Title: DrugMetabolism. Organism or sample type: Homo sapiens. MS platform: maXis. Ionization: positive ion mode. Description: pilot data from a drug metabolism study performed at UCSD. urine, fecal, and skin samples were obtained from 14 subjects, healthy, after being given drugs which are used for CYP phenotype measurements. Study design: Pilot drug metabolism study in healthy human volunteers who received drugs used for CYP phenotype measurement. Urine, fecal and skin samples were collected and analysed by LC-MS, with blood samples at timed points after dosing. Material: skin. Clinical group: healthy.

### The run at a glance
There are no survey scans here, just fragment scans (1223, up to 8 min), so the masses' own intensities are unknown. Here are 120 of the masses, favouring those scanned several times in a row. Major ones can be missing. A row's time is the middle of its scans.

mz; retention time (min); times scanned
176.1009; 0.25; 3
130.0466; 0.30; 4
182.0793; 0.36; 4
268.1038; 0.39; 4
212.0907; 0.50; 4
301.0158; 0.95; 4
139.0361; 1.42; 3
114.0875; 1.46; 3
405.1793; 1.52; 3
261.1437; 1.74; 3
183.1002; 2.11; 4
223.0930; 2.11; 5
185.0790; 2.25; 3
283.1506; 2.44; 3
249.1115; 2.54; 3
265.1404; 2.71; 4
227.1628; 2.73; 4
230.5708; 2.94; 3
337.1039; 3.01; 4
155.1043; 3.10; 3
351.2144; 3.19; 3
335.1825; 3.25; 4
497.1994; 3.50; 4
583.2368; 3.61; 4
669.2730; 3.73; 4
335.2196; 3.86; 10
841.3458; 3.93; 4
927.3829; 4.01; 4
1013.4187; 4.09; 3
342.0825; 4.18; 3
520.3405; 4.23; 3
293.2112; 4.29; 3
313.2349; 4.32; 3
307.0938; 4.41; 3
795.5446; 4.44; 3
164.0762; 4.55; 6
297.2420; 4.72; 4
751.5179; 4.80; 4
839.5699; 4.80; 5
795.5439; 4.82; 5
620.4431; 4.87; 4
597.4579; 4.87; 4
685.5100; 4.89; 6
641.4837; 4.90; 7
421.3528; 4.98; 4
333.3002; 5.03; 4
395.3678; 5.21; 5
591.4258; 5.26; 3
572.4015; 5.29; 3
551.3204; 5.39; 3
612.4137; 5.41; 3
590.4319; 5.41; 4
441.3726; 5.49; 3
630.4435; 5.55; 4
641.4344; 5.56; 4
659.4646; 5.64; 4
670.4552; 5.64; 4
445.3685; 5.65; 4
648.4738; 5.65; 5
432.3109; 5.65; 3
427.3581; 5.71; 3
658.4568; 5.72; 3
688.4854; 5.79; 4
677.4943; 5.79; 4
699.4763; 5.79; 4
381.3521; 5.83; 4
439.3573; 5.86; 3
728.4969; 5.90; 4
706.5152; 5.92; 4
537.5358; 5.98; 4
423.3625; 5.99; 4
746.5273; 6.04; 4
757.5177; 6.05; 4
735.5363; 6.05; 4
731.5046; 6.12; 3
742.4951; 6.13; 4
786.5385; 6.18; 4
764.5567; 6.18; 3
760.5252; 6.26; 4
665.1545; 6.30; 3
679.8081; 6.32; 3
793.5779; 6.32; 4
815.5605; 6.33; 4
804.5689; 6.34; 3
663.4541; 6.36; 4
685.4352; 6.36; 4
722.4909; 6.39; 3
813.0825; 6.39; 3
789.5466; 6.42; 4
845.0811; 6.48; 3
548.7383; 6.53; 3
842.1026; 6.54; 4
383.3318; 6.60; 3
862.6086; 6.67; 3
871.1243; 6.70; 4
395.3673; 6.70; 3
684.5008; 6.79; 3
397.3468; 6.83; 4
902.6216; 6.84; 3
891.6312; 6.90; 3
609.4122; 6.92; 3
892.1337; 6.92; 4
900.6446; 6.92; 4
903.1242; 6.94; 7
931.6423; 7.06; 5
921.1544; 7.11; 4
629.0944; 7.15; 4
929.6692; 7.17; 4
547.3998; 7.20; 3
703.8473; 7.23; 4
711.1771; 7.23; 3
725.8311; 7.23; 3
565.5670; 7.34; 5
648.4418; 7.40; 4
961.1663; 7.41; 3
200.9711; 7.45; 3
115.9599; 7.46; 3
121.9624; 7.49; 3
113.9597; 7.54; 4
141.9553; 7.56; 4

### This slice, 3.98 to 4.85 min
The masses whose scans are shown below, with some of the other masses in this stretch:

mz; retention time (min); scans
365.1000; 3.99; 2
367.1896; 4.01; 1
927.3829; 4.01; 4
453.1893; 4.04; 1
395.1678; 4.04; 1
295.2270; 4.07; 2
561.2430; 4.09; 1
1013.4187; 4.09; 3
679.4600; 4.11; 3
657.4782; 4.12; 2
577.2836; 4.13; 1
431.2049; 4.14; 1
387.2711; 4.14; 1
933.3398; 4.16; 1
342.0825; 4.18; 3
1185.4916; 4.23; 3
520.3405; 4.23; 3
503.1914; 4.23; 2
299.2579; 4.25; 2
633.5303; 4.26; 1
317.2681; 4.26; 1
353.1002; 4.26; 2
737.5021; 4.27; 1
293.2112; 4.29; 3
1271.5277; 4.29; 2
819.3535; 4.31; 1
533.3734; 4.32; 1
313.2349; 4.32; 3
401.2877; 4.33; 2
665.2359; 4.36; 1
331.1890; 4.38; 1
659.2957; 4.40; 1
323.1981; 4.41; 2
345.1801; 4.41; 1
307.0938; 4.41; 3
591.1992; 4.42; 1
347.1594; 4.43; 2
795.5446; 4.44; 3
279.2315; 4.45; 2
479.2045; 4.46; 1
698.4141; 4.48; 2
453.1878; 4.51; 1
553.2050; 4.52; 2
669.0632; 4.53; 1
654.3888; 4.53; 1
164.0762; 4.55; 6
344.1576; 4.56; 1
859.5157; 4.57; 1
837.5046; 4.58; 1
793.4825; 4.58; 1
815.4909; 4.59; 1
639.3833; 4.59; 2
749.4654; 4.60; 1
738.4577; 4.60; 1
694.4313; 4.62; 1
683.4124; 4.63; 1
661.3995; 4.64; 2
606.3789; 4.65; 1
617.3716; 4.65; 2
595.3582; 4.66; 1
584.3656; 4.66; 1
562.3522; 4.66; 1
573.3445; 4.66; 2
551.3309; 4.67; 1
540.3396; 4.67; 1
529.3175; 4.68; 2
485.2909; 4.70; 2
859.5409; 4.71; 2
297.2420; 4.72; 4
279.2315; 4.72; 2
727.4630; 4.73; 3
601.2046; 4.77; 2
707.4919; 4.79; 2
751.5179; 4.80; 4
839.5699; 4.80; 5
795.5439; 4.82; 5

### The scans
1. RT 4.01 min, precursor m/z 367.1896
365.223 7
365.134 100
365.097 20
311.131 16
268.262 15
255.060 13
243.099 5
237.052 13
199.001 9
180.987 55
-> Ion formula probably C16H32O7P+. Some main peaks are unassigned, so the spectrum may be mixed.

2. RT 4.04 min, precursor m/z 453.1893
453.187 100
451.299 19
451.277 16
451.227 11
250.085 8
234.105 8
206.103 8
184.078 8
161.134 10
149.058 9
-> Ion formula probably C24H30NaO7+. Another ion of the same compound would help confirm this.

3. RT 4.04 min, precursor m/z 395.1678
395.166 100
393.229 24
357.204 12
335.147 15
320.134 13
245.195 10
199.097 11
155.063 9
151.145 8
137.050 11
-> Precursor loses C2H4O2 to 335.147, C2H5NO2 to 320.134.

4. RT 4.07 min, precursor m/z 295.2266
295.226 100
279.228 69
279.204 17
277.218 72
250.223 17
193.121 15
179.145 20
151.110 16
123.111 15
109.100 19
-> Composition C18H31O3+; not identified further.

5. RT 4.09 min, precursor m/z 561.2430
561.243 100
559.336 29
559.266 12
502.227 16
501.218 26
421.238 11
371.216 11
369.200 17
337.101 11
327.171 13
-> Precursor loses C2H4O2 to 501.218.

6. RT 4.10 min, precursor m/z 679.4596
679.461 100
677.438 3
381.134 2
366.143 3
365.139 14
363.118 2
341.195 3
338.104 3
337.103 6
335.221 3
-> [M+Na]+ of C33H68O12, probably PPG (11), CC(O)COC(C)COC(C)COC(C)COC(C)COC(C)COC(C)COC(C)COC(C)COC(C)COC(C)CO. Another ion of the same compound would help confirm this.
Peak formulas, by exact mass: 679.461: C33H68NaO12+ (precursor); 381.134: C13H26NaO11+

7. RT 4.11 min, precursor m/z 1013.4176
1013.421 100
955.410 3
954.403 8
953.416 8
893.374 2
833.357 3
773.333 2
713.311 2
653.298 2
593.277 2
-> Ion formula probably C46H70NaO23+. A better scan would help confirm this.

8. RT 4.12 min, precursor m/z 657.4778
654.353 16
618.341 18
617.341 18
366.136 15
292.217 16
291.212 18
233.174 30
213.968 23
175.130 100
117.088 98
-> Appears at about the same time as scan 6, and the two masses fit one molecule, C33H68O12, as [M+Na]+ there and [M+H]+ here. So this ion is probably C33H69O12+.

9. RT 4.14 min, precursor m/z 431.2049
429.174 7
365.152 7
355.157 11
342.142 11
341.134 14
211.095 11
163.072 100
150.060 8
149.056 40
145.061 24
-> Ion formula probably C24H31O7+. A better scan would help confirm this. Some main peaks are unassigned, so the spectrum may be mixed.

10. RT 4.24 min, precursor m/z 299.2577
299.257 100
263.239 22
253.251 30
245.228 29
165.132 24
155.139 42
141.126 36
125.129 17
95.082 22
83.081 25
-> Composition C18H35O3+; not identified further.

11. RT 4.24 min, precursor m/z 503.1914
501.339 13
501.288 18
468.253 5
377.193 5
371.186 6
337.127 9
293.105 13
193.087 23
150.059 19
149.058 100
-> Ion C26H31O10+, likely [M+H]+ of C26H30O10; structure open. A better scan would help confirm this.
Candidates for C26H30O10 [M+H]+, with the chance of each: O=C(CCC(=O)OCCOCCOC(=O)c1ccccc1)OCCOCCOC(=O)c1ccccc1 (in silico): 0.18; other: 0.82
Peak formulas, by exact mass: 371.186: C22H27O5+; 337.127: C17H21O7+; 149.058: C9H9O2+

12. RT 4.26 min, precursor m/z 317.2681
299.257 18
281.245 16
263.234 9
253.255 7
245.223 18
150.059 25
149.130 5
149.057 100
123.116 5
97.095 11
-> Ion formula probably C18H37O4+. A better scan would help confirm this. Some main peaks are unassigned, so the spectrum may be mixed.

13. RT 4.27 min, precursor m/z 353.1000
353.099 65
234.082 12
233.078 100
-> Ion C18H18NaO6+, likely [M+Na]+ of C18H18O6; structure open.
Candidates for C18H18O6 [M+Na]+, with the chance of each: O=C(OCCOCCOC(=O)c1ccccc1O)c1ccccc1 (in silico): 0.22; other: 0.78

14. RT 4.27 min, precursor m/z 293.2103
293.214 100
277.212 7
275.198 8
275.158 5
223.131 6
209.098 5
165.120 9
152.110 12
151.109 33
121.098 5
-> Precursor loses H2O to 275.198.

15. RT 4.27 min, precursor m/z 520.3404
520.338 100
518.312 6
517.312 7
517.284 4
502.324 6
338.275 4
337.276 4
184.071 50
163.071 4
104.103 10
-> Tentatively the lipid LPC 18:2 (C26H50NO7P, [M+H]+).
Peak formulas, by exact mass: 520.338: C26H51NO7P+ (precursor); 502.324: C26H49NO6P+ (loss of H2O); 184.071: C5H15NO4P+

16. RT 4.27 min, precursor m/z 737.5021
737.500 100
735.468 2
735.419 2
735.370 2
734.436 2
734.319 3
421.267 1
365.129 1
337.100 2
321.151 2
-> Ion formula probably C36H74NaO13+. Another ion of the same compound would help confirm this.

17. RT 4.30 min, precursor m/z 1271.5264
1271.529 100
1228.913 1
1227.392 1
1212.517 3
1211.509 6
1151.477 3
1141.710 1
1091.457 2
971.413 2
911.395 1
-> Precursor loses C2H4O2 to 1211.509, C6H12O6 to 1091.457.

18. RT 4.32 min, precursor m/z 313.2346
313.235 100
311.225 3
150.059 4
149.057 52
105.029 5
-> Composition C18H33O4+; not identified further. A better scan would help confirm this.

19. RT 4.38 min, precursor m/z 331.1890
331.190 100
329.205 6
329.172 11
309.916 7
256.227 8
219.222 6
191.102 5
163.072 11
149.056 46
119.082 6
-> Ion formula probably C20H27O4+. A better scan would help confirm this.

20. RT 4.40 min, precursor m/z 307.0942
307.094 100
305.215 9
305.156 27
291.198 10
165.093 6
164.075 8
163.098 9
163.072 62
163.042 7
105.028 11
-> Ion formula probably C17H16NaO4+.

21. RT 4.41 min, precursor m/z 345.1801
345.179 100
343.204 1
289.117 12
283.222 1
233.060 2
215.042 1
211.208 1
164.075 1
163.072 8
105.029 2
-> Ion C19H25N2O4+, likely [M+H]+ of C19H24N2O4; structure open. A better scan would help confirm this.
Peak formulas, by exact mass: 345.179: C19H25N2O4+ (precursor); 289.117: C15H17N2O4+ (loss of C4H8); 215.042: C11H7N2O3+; 163.072: C5H11N2O4+; 105.029: C2H5N2O3+

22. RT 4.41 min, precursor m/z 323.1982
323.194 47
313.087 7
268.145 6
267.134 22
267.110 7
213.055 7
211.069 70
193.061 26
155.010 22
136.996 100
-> Ion formula probably C15H32O5P+. A better scan would help confirm this. Some main peaks are unassigned, so the spectrum may be mixed.

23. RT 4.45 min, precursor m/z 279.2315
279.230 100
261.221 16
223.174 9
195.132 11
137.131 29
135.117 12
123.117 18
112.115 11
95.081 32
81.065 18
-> Composition C18H31O2+; not identified further.

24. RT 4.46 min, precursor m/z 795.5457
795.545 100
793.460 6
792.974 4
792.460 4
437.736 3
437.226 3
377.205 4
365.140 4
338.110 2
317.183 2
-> Ion formula probably C39H80NaO14+. Another ion of the same compound would help confirm this.

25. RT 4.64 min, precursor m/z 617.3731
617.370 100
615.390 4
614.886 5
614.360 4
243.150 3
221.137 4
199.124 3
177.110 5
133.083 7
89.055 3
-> Ion formula probably C28H57O14+. A better scan would help confirm this.

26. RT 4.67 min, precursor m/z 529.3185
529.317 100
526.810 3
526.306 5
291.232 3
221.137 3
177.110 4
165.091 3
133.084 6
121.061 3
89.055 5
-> No annotation.

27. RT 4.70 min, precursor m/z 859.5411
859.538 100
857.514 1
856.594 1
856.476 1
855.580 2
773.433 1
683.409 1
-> Ion formula probably C43H80NaO15+. A better scan would help confirm this.

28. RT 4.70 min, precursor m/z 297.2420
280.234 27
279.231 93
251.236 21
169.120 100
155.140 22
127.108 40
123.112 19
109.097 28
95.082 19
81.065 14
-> Composition C18H33O3+; not identified further. A better scan would help confirm this. Some main peaks are unassigned, so the spectrum may be mixed.

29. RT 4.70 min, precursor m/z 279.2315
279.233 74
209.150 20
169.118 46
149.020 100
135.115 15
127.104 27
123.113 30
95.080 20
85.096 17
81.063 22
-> Composition C18H31O2+; not identified further. A better scan would help confirm this. Some main peaks are unassigned, so the spectrum may be mixed.

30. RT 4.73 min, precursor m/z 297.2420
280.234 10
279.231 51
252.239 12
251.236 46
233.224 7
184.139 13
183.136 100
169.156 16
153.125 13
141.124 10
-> Ion C18H33O3+, likely [M+H]+ of C18H32O3; structure open.
Peak formulas, by exact mass: 279.231: C18H31O2+ (loss of H2O); 251.236: C17H31O+ (loss of CH2O2); 233.224: C17H29+ (loss of CH2O2 + H2O); 183.136: C11H19O2+; 153.125: C10H17O+

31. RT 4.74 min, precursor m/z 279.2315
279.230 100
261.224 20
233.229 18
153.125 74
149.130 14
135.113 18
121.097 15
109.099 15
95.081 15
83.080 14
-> Elutes with scan 30, and together they fit one molecule, C18H32O3, as [M+H]+ there and [M+H-H2O]+ here. The ion is then C18H31O2+.

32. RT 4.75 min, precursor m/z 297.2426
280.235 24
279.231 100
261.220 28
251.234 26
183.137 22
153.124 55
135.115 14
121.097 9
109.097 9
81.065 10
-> Ion C18H33O3+, likely [M+H]+ of C18H32O3; structure open.
Peak formulas, by exact mass: 279.231: C18H31O2+ (loss of H2O); 261.220: C18H29O+ (loss of 2 H2O); 251.234: C17H31O+ (loss of CH2O2); 183.137: C11H19O2+; 135.115: C10H15+

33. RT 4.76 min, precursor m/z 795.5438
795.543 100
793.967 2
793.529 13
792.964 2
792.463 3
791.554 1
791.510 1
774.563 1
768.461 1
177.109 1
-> Ion formula probably C39H80NaO14+. Another ion of the same compound would help confirm this.

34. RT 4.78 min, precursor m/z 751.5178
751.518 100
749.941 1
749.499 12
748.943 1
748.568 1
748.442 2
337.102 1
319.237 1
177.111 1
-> Composition C37H76NaO13+; not identified further. Another ion of the same compound would help confirm this.

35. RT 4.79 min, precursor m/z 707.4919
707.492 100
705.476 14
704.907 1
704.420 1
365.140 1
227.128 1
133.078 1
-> Ion formula probably C35H72NaO12+. Another ion of the same compound would help confirm this.

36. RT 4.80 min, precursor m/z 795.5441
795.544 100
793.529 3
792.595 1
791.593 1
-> Ion formula probably C39H80NaO14+. Another ion of the same compound would help confirm this.

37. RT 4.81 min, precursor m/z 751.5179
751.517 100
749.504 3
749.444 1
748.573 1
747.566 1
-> Composition C37H76NaO13+; not identified further. Another ion of the same compound would help confirm this.

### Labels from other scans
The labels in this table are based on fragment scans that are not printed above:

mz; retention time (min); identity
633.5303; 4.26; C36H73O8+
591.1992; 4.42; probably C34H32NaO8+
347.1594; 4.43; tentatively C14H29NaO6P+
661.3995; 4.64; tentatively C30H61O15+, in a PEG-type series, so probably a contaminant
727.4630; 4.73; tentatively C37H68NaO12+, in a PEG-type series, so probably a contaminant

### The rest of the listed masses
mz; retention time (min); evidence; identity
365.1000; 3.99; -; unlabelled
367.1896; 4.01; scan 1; tentatively C16H32O7P+ (the spectrum may be mixed)
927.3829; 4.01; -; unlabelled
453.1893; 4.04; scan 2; tentatively C24H30NaO7+
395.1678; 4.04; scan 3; unlabelled
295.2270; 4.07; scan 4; probably C18H31O3+
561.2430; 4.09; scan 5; unlabelled
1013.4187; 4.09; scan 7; tentatively C46H70NaO23+
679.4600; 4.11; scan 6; likely PPG (11), C33H68O12 [M+Na]+, usually a lab contaminant
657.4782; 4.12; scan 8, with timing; probably [M+H]+ of the molecule that gives 679.4600 (likely PPG (11)), usually a lab contaminant
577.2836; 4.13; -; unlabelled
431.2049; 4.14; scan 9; tentatively C24H31O7+ (the spectrum may be mixed)
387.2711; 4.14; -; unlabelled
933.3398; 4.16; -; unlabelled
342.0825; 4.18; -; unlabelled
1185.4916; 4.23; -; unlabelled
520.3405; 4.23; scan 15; tentatively LPC 18:2, C26H50NO7P [M+H]+
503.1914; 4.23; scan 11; probably C26H30O10 [M+H]+
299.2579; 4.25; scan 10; probably C18H35O3+
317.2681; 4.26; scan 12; tentatively C18H37O4+ (the spectrum may be mixed)
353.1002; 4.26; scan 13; probably C18H18O6 [M+Na]+
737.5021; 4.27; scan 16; tentatively C36H74NaO13+
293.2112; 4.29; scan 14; unlabelled
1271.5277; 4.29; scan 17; unlabelled
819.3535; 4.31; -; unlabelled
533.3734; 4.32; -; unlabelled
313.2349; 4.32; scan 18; probably C18H33O4+
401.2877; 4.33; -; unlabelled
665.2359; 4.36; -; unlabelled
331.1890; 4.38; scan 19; tentatively C20H27O4+
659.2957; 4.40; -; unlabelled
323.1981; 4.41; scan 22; tentatively C15H32O5P+ (the spectrum may be mixed)
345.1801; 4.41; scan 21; probably C19H24N2O4 [M+H]+
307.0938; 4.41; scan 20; tentatively C17H16NaO4+
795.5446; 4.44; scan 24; tentatively C39H80NaO14+
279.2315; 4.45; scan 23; probably C18H31O2+
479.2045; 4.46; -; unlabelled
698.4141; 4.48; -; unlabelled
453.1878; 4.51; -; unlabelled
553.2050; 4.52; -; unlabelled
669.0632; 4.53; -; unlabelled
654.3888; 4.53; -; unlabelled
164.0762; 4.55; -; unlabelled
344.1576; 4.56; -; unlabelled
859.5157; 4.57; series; likely an ethoxylated polymer, in a series with steps of C2H4O
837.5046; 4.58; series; likely an ethoxylated polymer, in a series with steps of C2H4O
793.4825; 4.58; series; likely an ethoxylated polymer, in a series with steps of C2H4O
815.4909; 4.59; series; likely an ethoxylated polymer, in a series with steps of C2H4O
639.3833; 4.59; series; likely an ethoxylated polymer, in a series with steps of C2H4O
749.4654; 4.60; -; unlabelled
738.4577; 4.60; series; likely an ethoxylated polymer, in a series with steps of C2H4O
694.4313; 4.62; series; likely an ethoxylated polymer, in a series with steps of C2H4O
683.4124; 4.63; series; likely an ethoxylated polymer, in a series with steps of C2H4O
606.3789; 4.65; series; likely an ethoxylated polymer, in a series with steps of C2H4O
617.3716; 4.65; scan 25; tentatively C28H57O14+, in a PEG-type series, so probably a contaminant
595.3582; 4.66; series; likely an ethoxylated polymer, in a series with steps of C2H4O
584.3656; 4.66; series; likely an ethoxylated polymer, in a series with steps of C2H4O
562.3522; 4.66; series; likely an ethoxylated polymer, in a series with steps of C2H4O
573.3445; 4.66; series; likely an ethoxylated polymer, in a series with steps of C2H4O
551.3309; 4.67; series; likely an ethoxylated polymer, in a series with steps of C2H4O
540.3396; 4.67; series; likely an ethoxylated polymer, in a series with steps of C2H4O
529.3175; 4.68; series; likely an ethoxylated polymer, in a series with steps of C2H4O
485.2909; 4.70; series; likely an ethoxylated polymer, in a series with steps of C2H4O
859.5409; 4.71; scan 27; tentatively C43H80NaO15+, in a PEG-type series, so probably a contaminant
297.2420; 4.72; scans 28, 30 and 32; probably C18H32O3 [M+H]+
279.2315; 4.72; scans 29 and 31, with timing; probably [M+H-H2O]+ of the molecule that gives 297.2420 (C18H32O3)
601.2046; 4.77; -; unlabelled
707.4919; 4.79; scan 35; tentatively C35H72NaO12+
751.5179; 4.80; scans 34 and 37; probably C37H76NaO13+
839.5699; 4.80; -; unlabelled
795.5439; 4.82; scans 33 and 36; tentatively C39H80NaO14+

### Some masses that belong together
- At 4.11 min, 2 masses probably come from one molecule, likely PPG (11) (C33H68O12), usually a lab contaminant: 679.4600 [M+Na]+ and 657.4782 [M+H]+.
- At 4.72 min, 2 masses probably come from one molecule, C18H32O3: 297.2420 [M+H]+ and 279.2315 [M+H-H2O]+.